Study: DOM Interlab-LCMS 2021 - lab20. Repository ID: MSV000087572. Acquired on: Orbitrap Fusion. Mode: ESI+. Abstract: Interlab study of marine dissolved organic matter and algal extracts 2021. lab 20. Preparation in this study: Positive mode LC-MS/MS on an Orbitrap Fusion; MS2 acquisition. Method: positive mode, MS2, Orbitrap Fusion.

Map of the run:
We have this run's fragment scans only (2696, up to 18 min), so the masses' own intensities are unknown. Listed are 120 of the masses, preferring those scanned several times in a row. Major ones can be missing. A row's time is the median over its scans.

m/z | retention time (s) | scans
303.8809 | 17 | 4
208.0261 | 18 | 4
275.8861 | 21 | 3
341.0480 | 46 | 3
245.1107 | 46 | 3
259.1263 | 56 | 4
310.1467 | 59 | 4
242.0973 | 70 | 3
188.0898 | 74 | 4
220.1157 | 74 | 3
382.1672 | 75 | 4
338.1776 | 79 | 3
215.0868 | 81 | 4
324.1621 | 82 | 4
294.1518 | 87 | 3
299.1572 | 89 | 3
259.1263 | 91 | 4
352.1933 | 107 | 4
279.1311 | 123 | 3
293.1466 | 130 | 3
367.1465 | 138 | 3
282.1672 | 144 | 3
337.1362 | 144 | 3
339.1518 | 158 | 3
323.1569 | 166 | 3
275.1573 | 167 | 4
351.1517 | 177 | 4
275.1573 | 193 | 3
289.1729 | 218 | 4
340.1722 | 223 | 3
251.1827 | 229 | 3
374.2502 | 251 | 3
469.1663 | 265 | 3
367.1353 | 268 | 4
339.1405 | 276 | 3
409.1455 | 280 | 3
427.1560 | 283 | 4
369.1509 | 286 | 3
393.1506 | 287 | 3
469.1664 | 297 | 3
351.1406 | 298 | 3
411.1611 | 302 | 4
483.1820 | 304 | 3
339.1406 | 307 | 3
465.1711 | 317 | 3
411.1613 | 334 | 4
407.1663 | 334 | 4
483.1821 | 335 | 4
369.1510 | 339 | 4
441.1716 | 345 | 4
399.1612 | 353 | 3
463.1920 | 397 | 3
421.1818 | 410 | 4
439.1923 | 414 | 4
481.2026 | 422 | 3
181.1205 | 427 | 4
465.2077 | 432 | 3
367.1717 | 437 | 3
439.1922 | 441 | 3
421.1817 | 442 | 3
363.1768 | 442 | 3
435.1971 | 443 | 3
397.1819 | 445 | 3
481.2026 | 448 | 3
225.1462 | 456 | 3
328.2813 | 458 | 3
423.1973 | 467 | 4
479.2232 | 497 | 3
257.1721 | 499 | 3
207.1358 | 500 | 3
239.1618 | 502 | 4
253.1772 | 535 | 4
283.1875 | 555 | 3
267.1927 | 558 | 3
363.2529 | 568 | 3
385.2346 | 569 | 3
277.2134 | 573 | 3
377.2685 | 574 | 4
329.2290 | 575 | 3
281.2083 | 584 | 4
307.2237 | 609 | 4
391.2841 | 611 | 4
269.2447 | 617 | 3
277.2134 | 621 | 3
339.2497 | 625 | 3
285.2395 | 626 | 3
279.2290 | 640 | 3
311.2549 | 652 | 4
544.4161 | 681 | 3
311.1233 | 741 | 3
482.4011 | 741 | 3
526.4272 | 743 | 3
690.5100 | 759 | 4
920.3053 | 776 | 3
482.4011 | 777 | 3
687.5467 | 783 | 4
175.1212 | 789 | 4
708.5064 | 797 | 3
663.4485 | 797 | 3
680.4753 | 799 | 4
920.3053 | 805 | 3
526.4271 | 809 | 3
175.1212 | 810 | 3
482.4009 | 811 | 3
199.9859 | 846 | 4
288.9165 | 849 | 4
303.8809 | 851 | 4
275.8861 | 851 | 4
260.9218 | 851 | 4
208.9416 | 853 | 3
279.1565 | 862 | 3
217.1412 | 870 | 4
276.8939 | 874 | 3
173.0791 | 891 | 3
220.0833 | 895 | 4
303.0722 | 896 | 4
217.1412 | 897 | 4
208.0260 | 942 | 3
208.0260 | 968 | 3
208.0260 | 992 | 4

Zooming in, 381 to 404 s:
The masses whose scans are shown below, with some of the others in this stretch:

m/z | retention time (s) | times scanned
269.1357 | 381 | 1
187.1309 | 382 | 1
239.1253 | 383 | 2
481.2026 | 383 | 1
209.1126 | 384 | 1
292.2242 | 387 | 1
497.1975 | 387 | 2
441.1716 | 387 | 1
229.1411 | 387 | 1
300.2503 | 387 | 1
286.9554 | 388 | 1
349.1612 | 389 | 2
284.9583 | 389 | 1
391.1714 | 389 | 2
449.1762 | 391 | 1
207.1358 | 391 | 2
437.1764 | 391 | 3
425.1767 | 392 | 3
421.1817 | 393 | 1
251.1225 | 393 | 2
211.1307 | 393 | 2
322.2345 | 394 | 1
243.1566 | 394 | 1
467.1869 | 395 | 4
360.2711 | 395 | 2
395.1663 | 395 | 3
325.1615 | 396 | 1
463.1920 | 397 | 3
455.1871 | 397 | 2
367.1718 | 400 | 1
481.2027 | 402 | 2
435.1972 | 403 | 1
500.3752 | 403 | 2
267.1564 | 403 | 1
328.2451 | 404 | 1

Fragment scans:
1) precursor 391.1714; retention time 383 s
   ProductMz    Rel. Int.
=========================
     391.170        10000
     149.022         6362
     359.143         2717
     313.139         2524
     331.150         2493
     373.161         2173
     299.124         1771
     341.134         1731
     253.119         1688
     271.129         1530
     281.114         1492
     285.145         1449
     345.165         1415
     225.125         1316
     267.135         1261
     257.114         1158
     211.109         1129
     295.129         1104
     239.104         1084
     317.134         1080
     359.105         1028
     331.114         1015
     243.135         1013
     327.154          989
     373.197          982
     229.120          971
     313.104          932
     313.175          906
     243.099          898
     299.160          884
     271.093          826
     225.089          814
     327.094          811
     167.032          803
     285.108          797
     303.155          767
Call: Composition C21H27O7+; not identified further.
Peak formulas, by exact mass:
  149.022: C8H5O3+
  167.032: C8H7O4+
  211.109: C15H15O+
  225.089: C15H13O2+
  225.125: C16H17O+
  229.120: C15H17O2+
  239.104: C16H15O2+
  243.099: C15H15O3+
  243.135: C16H19O2+
  253.119: C17H17O2+
  257.114: C16H17O3+
  267.135: C18H19O2+
  271.093: C16H15O4+
  271.129: C17H19O3+
  281.114: C18H17O3+
  285.108: C17H17O4+
  285.145: C18H21O3+
  295.129: C19H19O3+
  299.124: C18H19O4+
  299.160: C19H23O3+
  303.155: C18H23O4+
  313.104: C18H17O5+
  313.139: C19H21O4+
  313.175: C20H25O3+
  317.134: C18H21O5+
  327.154: C20H23O4+
  331.114: C18H19O6+
  331.150: C19H23O5+
  341.134: C20H21O5+
  345.165: C20H25O5+
  373.161: C21H25O6+
  391.170: precursor

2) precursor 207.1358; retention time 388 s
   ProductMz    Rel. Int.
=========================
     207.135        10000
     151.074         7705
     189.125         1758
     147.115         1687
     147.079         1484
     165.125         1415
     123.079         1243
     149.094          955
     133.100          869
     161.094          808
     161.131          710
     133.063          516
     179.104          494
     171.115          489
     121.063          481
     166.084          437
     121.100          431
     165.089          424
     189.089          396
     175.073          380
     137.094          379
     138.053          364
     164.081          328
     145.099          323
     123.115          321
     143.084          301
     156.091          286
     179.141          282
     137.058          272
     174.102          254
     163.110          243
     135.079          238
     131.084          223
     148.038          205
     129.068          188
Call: Composition C13H19O2+; not identified further.
Peak formulas, by exact mass:
  121.063: C8H9O+
  121.100: C9H13+
  123.079: C8H11O+
  123.115: C9H15+
  133.063: C9H9O+
  133.100: C10H13+
  137.094: C9H13O+
  145.099: C11H13+
  147.079: C10H11O+
  147.115: C11H15+
  149.094: C10H13O+
  151.074: C9H11O2+
  161.094: C11H13O+
  161.131: C12H17+
  165.089: C10H13O2+
  165.125: C11H17O+
  171.115: C13H15+
  179.104: C11H15O2+
  189.125: C13H17O+
  207.135: precursor

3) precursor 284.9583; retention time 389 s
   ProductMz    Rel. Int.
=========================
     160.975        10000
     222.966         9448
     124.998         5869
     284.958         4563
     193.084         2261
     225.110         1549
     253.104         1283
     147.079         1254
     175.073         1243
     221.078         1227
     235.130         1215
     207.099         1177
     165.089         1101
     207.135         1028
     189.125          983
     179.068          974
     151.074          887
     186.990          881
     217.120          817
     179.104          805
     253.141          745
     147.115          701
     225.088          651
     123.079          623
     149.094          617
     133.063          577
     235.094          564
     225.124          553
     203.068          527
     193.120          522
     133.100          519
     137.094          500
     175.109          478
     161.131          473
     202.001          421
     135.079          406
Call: Ion C6H13Cl3O4P+, likely [M+H]+ of C6H12Cl3O4P; structure open.

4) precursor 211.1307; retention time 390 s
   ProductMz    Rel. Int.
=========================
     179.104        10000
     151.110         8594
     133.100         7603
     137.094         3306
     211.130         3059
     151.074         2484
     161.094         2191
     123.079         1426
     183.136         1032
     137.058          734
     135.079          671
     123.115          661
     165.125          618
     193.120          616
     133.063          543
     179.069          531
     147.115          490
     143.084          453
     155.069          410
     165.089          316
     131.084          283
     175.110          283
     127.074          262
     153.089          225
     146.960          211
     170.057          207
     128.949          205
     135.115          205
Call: Composition C12H19O3+; not identified further.
Peak formulas, by exact mass:
  123.079: C8H11O+
  123.115: C9H15+
  133.063: C9H9O+
  133.100: C10H13+
  135.079: C9H11O+
  137.058: C8H9O2+
  137.094: C9H13O+
  143.084: C11H11+
  147.115: C11H15+
  151.074: C9H11O2+
  151.110: C10H15O+
  155.069: C8H11O3+
  161.094: C11H13O+
  165.125: C11H17O+
  179.104: C11H15O2+
  183.136: C11H19O2+
  193.120: C12H17O2+
  211.130: precursor

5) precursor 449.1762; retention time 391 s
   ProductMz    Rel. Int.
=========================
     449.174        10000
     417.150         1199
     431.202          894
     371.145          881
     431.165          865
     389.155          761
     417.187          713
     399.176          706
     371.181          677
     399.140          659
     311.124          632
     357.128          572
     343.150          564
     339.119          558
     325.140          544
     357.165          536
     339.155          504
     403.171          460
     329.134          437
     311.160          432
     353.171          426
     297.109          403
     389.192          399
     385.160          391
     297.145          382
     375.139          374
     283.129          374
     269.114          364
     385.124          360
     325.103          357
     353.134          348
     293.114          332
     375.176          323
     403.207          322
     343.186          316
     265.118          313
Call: Composition C23H29O9+; not identified further.
Peak formulas, by exact mass:
  265.118: C18H17O2+
  269.114: C17H17O3+
  283.129: C18H19O3+
  297.109: C18H17O4+
  297.145: C19H21O3+
  311.124: C19H19O4+
  311.160: C20H23O3+
  325.140: C20H21O4+
  329.134: C19H21O5+
  339.119: C20H19O5+
  339.155: C21H23O4+
  343.150: C20H23O5+
  343.186: C21H27O4+
  353.134: C21H21O5+
  353.171: C22H25O4+
  357.128: C20H21O6+
  357.165: C21H25O5+
  371.145: C21H23O6+
  371.181: C22H27O5+
  375.139: C20H23O7+
  375.176: C21H27O6+
  385.124: C21H21O7+
  385.160: C22H25O6+
  389.155: C21H25O7+
  399.140: C22H23O7+
  403.171: C22H27O7+
  417.150: C22H25O8+
  431.165: C23H27O8+
  449.174: precursor

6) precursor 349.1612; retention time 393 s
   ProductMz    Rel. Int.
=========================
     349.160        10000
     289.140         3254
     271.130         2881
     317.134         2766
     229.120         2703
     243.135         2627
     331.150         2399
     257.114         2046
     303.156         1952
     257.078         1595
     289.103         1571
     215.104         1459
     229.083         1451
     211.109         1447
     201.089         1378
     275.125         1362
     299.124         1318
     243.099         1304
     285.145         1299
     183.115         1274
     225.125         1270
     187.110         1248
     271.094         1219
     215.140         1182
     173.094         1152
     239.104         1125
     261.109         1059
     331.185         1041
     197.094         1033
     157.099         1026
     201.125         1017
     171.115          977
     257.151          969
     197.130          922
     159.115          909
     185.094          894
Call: Composition C19H25O6+; not identified further.
Peak formulas, by exact mass:
  157.099: C12H13+
  159.115: C12H15+
  171.115: C13H15+
  173.094: C12H13O+
  183.115: C14H15+
  185.094: C13H13O+
  187.110: C13H15O+
  197.094: C14H13O+
  197.130: C15H17+
  201.089: C13H13O2+
  201.125: C14H17O+
  211.109: C15H15O+
  215.104: C14H15O2+
  215.140: C15H19O+
  225.125: C16H17O+
  229.083: C14H13O3+
  229.120: C15H17O2+
  239.104: C16H15O2+
  243.099: C15H15O3+
  243.135: C16H19O2+
  257.114: C16H17O3+
  257.151: C17H21O2+
  261.109: C15H17O4+
  271.094: C16H15O4+
  271.130: C17H19O3+
  275.125: C16H19O4+
  285.145: C18H21O3+
  289.103: C16H17O5+
  289.140: C17H21O4+
  299.124: C18H19O4+
  303.156: C18H23O4+
  317.134: C18H21O5+
  331.150: C19H23O5+
  349.160: precursor

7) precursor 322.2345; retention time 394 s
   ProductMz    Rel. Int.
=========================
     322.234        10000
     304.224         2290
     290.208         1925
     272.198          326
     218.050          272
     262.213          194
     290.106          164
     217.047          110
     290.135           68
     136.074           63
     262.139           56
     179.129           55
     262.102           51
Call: Ion C19H32NO3+, likely [M+H]+ of C19H31NO3; structure open.
Candidates for C19H31NO3 [M+H]+, with the chance of each:
  Penicolinate D, COC(=O)c1ccc(CCCCCCCCCCC(C)O)cn1, p=0.10
  CCCCCCCCC1CCC(O)c2[nH]c(C)c(OC)c(=O)c21, p=0.03
  something else, p=0.87
Peak formulas, by exact mass:
  262.213: C17H28NO+
  272.198: C18H26NO+
  290.208: C18H28NO2+
  304.224: C19H30NO2+
  322.234: precursor

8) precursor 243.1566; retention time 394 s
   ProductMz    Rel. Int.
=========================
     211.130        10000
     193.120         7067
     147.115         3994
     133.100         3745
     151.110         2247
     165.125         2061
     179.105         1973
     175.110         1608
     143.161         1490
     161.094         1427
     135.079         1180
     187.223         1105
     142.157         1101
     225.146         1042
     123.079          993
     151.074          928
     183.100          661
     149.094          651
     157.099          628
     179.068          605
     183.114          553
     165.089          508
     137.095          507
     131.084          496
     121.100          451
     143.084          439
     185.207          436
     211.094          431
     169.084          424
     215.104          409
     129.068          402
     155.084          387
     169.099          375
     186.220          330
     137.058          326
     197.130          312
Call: Ion C13H23O4+, likely [M+H]+ of C13H22O4; structure open.
Peak formulas, by exact mass:
  121.100: C9H13+
  123.079: C8H11O+
  129.068: C10H9+
  131.084: C10H11+
  133.100: C10H13+
  137.095: C9H13O+
  143.084: C11H11+
  147.115: C11H15+
  149.094: C10H13O+
  151.110: C10H15O+
  157.099: C12H13+
  161.094: C11H13O+
  165.089: C10H13O2+
  165.125: C11H17O+
  169.084: C9H13O3+
  175.110: C12H15O+
  179.105: C11H15O2+
  183.100: C10H15O3+
  193.120: C12H17O2+
  211.130: C12H19O3+
  225.146: C13H21O3+

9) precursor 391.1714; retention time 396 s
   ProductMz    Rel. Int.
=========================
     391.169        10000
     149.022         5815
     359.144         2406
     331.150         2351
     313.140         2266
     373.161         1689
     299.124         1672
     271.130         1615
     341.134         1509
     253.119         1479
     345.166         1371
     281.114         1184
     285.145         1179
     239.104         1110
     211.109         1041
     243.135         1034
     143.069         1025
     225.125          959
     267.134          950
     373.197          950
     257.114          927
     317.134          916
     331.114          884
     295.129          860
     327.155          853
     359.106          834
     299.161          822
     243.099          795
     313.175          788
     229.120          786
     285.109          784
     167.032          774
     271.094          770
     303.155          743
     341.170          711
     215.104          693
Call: Composition C21H27O7+; not identified further.
Peak formulas, by exact mass:
  143.069: C7H11O3+
  149.022: C8H5O3+
  167.032: C8H7O4+
  211.109: C15H15O+
  215.104: C14H15O2+
  225.125: C16H17O+
  229.120: C15H17O2+
  239.104: C16H15O2+
  243.099: C15H15O3+
  243.135: C16H19O2+
  253.119: C17H17O2+
  257.114: C16H17O3+
  267.134: C18H19O2+
  271.094: C16H15O4+
  271.130: C17H19O3+
  281.114: C18H17O3+
  285.109: C17H17O4+
  285.145: C18H21O3+
  295.129: C19H19O3+
  299.124: C18H19O4+
  299.161: C19H23O3+
  303.155: C18H23O4+
  313.140: C19H21O4+
  313.175: C20H25O3+
  317.134: C18H21O5+
  327.155: C20H23O4+
  331.114: C18H19O6+
  331.150: C19H23O5+
  341.134: C20H21O5+
  345.166: C20H25O5+
  359.144: C20H23O6+
  373.161: C21H25O6+
  391.169: precursor

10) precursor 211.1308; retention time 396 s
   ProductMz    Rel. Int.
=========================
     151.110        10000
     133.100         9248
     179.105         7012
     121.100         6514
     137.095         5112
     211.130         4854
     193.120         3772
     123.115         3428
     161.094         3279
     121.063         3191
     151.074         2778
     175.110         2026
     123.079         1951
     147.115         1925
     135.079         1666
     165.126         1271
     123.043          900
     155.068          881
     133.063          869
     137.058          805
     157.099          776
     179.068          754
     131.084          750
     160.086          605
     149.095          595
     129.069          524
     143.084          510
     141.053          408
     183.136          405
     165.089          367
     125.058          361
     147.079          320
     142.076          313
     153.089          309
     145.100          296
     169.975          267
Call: Composition C12H19O3+; not identified further.
Peak formulas, by exact mass:
  121.063: C8H9O+
  121.100: C9H13+
  123.043: C7H7O2+
  123.079: C8H11O+
  123.115: C9H15+
  129.069: C10H9+
  131.084: C10H11+
  133.063: C9H9O+
  133.100: C10H13+
  135.079: C9H11O+
  137.058: C8H9O2+
  137.095: C9H13O+
  141.053: C7H9O3+
  143.084: C11H11+
  147.115: C11H15+
  149.095: C10H13O+
  151.074: C9H11O2+
  151.110: C10H15O+
  155.068: C8H11O3+
  157.099: C12H13+
  161.094: C11H13O+
  165.126: C11H17O+
  175.110: C12H15O+
  179.105: C11H15O2+
  183.136: C11H19O2+
  193.120: C12H17O2+
  211.130: precursor

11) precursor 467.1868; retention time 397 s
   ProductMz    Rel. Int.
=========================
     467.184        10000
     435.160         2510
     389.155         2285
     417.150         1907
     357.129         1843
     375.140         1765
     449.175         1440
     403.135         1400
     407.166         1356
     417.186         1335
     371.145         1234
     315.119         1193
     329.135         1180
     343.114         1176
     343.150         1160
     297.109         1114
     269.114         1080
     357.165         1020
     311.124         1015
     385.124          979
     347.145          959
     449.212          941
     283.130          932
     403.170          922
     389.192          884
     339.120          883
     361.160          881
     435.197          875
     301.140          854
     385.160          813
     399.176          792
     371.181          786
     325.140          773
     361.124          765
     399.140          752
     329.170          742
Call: Ion C23H31O10+, likely [M+H]+ of C23H30O10; structure open.
Peak formulas, by exact mass:
  269.114: C17H17O3+
  283.130: C18H19O3+
  301.140: C18H21O4+
  315.119: C18H19O5+
  325.140: C20H21O4+
  329.135: C19H21O5+
  339.120: C20H19O5+
  343.150: C20H23O5+
  347.145: C19H23O6+
  357.129: C20H21O6+
  357.165: C21H25O5+
  361.124: C19H21O7+
  361.160: C20H25O6+
  371.145: C21H23O6+
  371.181: C22H27O5+
  375.140: C20H23O7+
  385.124: C21H21O7+
  385.160: C22H25O6+
  389.155: C21H25O7+
  389.192: C22H29O6+
  399.140: C22H23O7+
  403.135: C21H23O8+
  403.170: C22H27O7+
  407.166: C21H27O8+
  417.150: C22H25O8+
  435.160: C22H27O9+
  449.175: C23H29O9+
  467.184: precursor

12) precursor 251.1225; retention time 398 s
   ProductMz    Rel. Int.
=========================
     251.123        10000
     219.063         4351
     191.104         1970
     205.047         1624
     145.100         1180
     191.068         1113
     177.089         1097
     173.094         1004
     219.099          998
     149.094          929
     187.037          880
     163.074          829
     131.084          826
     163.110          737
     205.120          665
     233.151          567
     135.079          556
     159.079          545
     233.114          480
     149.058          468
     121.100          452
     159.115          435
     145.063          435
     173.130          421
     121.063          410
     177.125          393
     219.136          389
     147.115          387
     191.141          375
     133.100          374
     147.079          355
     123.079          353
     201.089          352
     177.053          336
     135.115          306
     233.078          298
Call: Ion C12H20NaO4+, likely [M+Na]+ of C12H20O4; structure open. This scan alone may not settle the call.
Peak formulas, by exact mass:
  121.063: C8H9O+
  121.100: C9H13+
  123.079: C8H11O+
  131.084: C10H11+
  133.100: C10H13+
  135.079: C9H11O+
  135.115: C10H15+
  145.063: C10H9O+
  145.100: C11H13+
  147.079: C10H11O+
  147.115: C11H15+
  149.058: C9H9O2+
  149.094: C10H13O+
  159.079: C11H11O+
  159.115: C12H15+
  163.074: C10H11O2+
  163.110: C11H15O+
  173.094: C12H13O+
  177.089: C11H13O2+
  177.125: C12H17O+
  191.104: C12H15O2+
  251.123: precursor

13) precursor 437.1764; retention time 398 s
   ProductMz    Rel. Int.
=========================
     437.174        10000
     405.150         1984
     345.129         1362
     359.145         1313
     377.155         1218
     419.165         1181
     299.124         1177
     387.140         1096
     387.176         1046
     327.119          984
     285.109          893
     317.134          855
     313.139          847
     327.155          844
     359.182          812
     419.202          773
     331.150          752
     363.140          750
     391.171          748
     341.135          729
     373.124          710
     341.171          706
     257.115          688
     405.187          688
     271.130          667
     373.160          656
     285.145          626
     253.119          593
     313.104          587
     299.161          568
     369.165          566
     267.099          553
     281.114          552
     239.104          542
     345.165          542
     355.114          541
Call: Ion formula probably C22H29O9+.
Peak formulas, by exact mass:
  239.104: C16H15O2+
  253.119: C17H17O2+
  257.115: C16H17O3+
  271.130: C17H19O3+
  285.109: C17H17O4+
  285.145: C18H21O3+
  299.124: C18H19O4+
  299.161: C19H23O3+
  313.139: C19H21O4+
  317.134: C18H21O5+
  327.119: C19H19O5+
  327.155: C20H23O4+
  331.150: C19H23O5+
  341.135: C20H21O5+
  341.171: C21H25O4+
  345.129: C19H21O6+
  345.165: C20H25O5+
  355.114: C20H19O6+
  359.145: C20H23O6+
  359.182: C21H27O5+
  363.140: C19H23O7+
  373.124: C20H21O7+
  373.160: C21H25O6+
  377.155: C20H25O7+
  387.140: C21H23O7+
  391.171: C21H27O7+
  405.150: C21H25O8+
  419.165: C22H27O8+
  437.174: precursor

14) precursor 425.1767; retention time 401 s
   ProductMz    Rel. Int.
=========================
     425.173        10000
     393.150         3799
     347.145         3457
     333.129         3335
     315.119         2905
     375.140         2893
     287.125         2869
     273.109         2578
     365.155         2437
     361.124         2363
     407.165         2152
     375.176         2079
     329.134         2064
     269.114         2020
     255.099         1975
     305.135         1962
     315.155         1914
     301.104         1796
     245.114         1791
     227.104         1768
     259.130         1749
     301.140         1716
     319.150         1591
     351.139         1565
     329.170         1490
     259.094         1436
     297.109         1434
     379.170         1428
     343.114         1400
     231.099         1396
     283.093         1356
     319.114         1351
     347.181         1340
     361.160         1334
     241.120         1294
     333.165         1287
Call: Ion C21H29O9+, likely [M+H]+ of C21H28O9; structure open.
Peak formulas, by exact mass:
  227.104: C15H15O2+
  231.099: C14H15O3+
  241.120: C16H17O2+
  245.114: C15H17O3+
  259.094: C15H15O4+
  259.130: C16H19O3+
  273.109: C16H17O4+
  287.125: C17H19O4+
  297.109: C18H17O4+
  301.140: C18H21O4+
  305.135: C17H21O5+
  315.119: C18H19O5+
  315.155: C19H23O4+
  319.114: C17H19O6+
  319.150: C18H23O5+
  329.134: C19H21O5+
  329.170: C20H25O4+
  333.129: C18H21O6+
  343.114: C19H19O6+
  347.145: C19H23O6+
  347.181: C20H27O5+
  351.139: C18H23O7+
  361.124: C19H21O7+
  361.160: C20H25O6+
  365.155: C19H25O7+
  375.140: C20H23O7+
  379.170: C20H27O7+
  393.150: C20H25O8+
  407.165: C21H27O8+
  425.173: precursor

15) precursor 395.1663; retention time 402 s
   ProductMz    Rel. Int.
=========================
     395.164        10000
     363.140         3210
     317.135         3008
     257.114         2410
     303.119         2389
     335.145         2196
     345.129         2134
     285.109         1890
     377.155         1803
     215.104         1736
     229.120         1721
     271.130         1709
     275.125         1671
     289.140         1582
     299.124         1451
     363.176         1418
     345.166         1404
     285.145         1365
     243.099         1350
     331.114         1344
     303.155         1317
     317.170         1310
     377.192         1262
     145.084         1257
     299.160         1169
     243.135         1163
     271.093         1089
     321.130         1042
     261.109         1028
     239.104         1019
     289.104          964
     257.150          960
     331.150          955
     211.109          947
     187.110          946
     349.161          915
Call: Composition C20H27O8+; not identified further.
Peak formulas, by exact mass:
  145.084: C7H13O3+
  187.110: C13H15O+
  211.109: C15H15O+
  215.104: C14H15O2+
  229.120: C15H17O2+
  243.099: C15H15O3+
  243.135: C16H19O2+
  257.114: C16H17O3+
  257.150: C17H21O2+
  261.109: C15H17O4+
  271.130: C17H19O3+
  275.125: C16H19O4+
  285.109: C17H17O4+
  285.145: C18H21O3+
  289.104: C16H17O5+
  289.140: C17H21O4+
  299.124: C18H19O4+
  299.160: C19H23O3+
  303.119: C17H19O5+
  303.155: C18H23O4+
  317.135: C18H21O5+
  317.170: C19H25O4+
  321.130: C17H21O6+
  331.114: C18H19O6+
  331.150: C19H23O5+
  335.145: C18H23O6+
  345.129: C19H21O6+
  349.161: C19H25O6+
  363.140: C19H23O7+
  377.155: C20H25O7+
  395.164: precursor

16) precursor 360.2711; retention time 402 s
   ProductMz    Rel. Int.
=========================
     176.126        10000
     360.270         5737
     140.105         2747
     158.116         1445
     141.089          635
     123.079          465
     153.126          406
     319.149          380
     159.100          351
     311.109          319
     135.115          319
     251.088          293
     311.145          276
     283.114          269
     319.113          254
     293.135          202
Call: Ion C19H38NO5+, likely [M+H]+ of C19H37NO5; structure open.
Peak formulas, by exact mass:
  123.079: C8H11O+
  140.105: C8H14NO+
  141.089: C8H13O2+
  153.126: C10H17O+
  158.116: C8H16NO2+
  176.126: C8H18NO3+
  360.270: precursor

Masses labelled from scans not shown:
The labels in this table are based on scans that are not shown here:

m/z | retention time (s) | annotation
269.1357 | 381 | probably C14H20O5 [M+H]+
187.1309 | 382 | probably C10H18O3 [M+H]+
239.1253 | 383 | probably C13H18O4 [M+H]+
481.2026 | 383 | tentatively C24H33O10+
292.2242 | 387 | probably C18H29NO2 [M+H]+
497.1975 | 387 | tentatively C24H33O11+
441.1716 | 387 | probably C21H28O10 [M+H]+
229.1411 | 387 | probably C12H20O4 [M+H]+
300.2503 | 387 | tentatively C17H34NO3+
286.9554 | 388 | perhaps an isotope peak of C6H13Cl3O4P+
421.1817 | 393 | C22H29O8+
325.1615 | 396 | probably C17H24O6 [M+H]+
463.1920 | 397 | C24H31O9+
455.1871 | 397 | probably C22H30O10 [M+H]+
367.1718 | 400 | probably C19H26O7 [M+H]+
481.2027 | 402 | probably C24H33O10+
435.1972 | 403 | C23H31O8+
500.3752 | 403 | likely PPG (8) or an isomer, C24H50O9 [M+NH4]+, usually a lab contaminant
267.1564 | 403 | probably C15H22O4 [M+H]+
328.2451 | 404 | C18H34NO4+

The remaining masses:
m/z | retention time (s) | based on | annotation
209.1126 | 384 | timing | probably [M+Na]+ of the molecule that gives 187.1309 (C10H18O3)
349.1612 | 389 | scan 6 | C19H25O6+
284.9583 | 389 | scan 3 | probably C6H12Cl3O4P [M+H]+
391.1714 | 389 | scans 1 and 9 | C21H27O7+
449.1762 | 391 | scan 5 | C23H29O9+
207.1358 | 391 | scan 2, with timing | probably [M+H-2H2O]+ of the molecule that gives 243.1566 (C13H22O4)
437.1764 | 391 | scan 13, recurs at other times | tentatively C22H29O9+ (perhaps background, or a peak's tail)
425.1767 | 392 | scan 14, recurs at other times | probably C21H28O9 [M+H]+ (perhaps background, or a peak's tail)
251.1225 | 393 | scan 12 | probably C12H20O4 [M+Na]+
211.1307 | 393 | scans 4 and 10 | C12H19O3+
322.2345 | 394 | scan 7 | probably C19H31NO3 [M+H]+
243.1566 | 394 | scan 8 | probably C13H22O4 [M+H]+
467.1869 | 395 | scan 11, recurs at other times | probably C23H30O10 [M+H]+ (perhaps background, or a peak's tail)
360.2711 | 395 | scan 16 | probably C19H37NO5 [M+H]+
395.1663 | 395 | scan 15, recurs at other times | C20H27O8+ (perhaps background, or a peak's tail)

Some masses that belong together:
- At 382 s, 2 masses probably come from one molecule, C10H18O3: 187.1309 [M+H]+ and 209.1126 [M+Na]+.
- At 394 s, 2 masses probably come from one molecule, C13H22O4: 243.1566 [M+H]+ and 207.1358 [M+H-2H2O]+.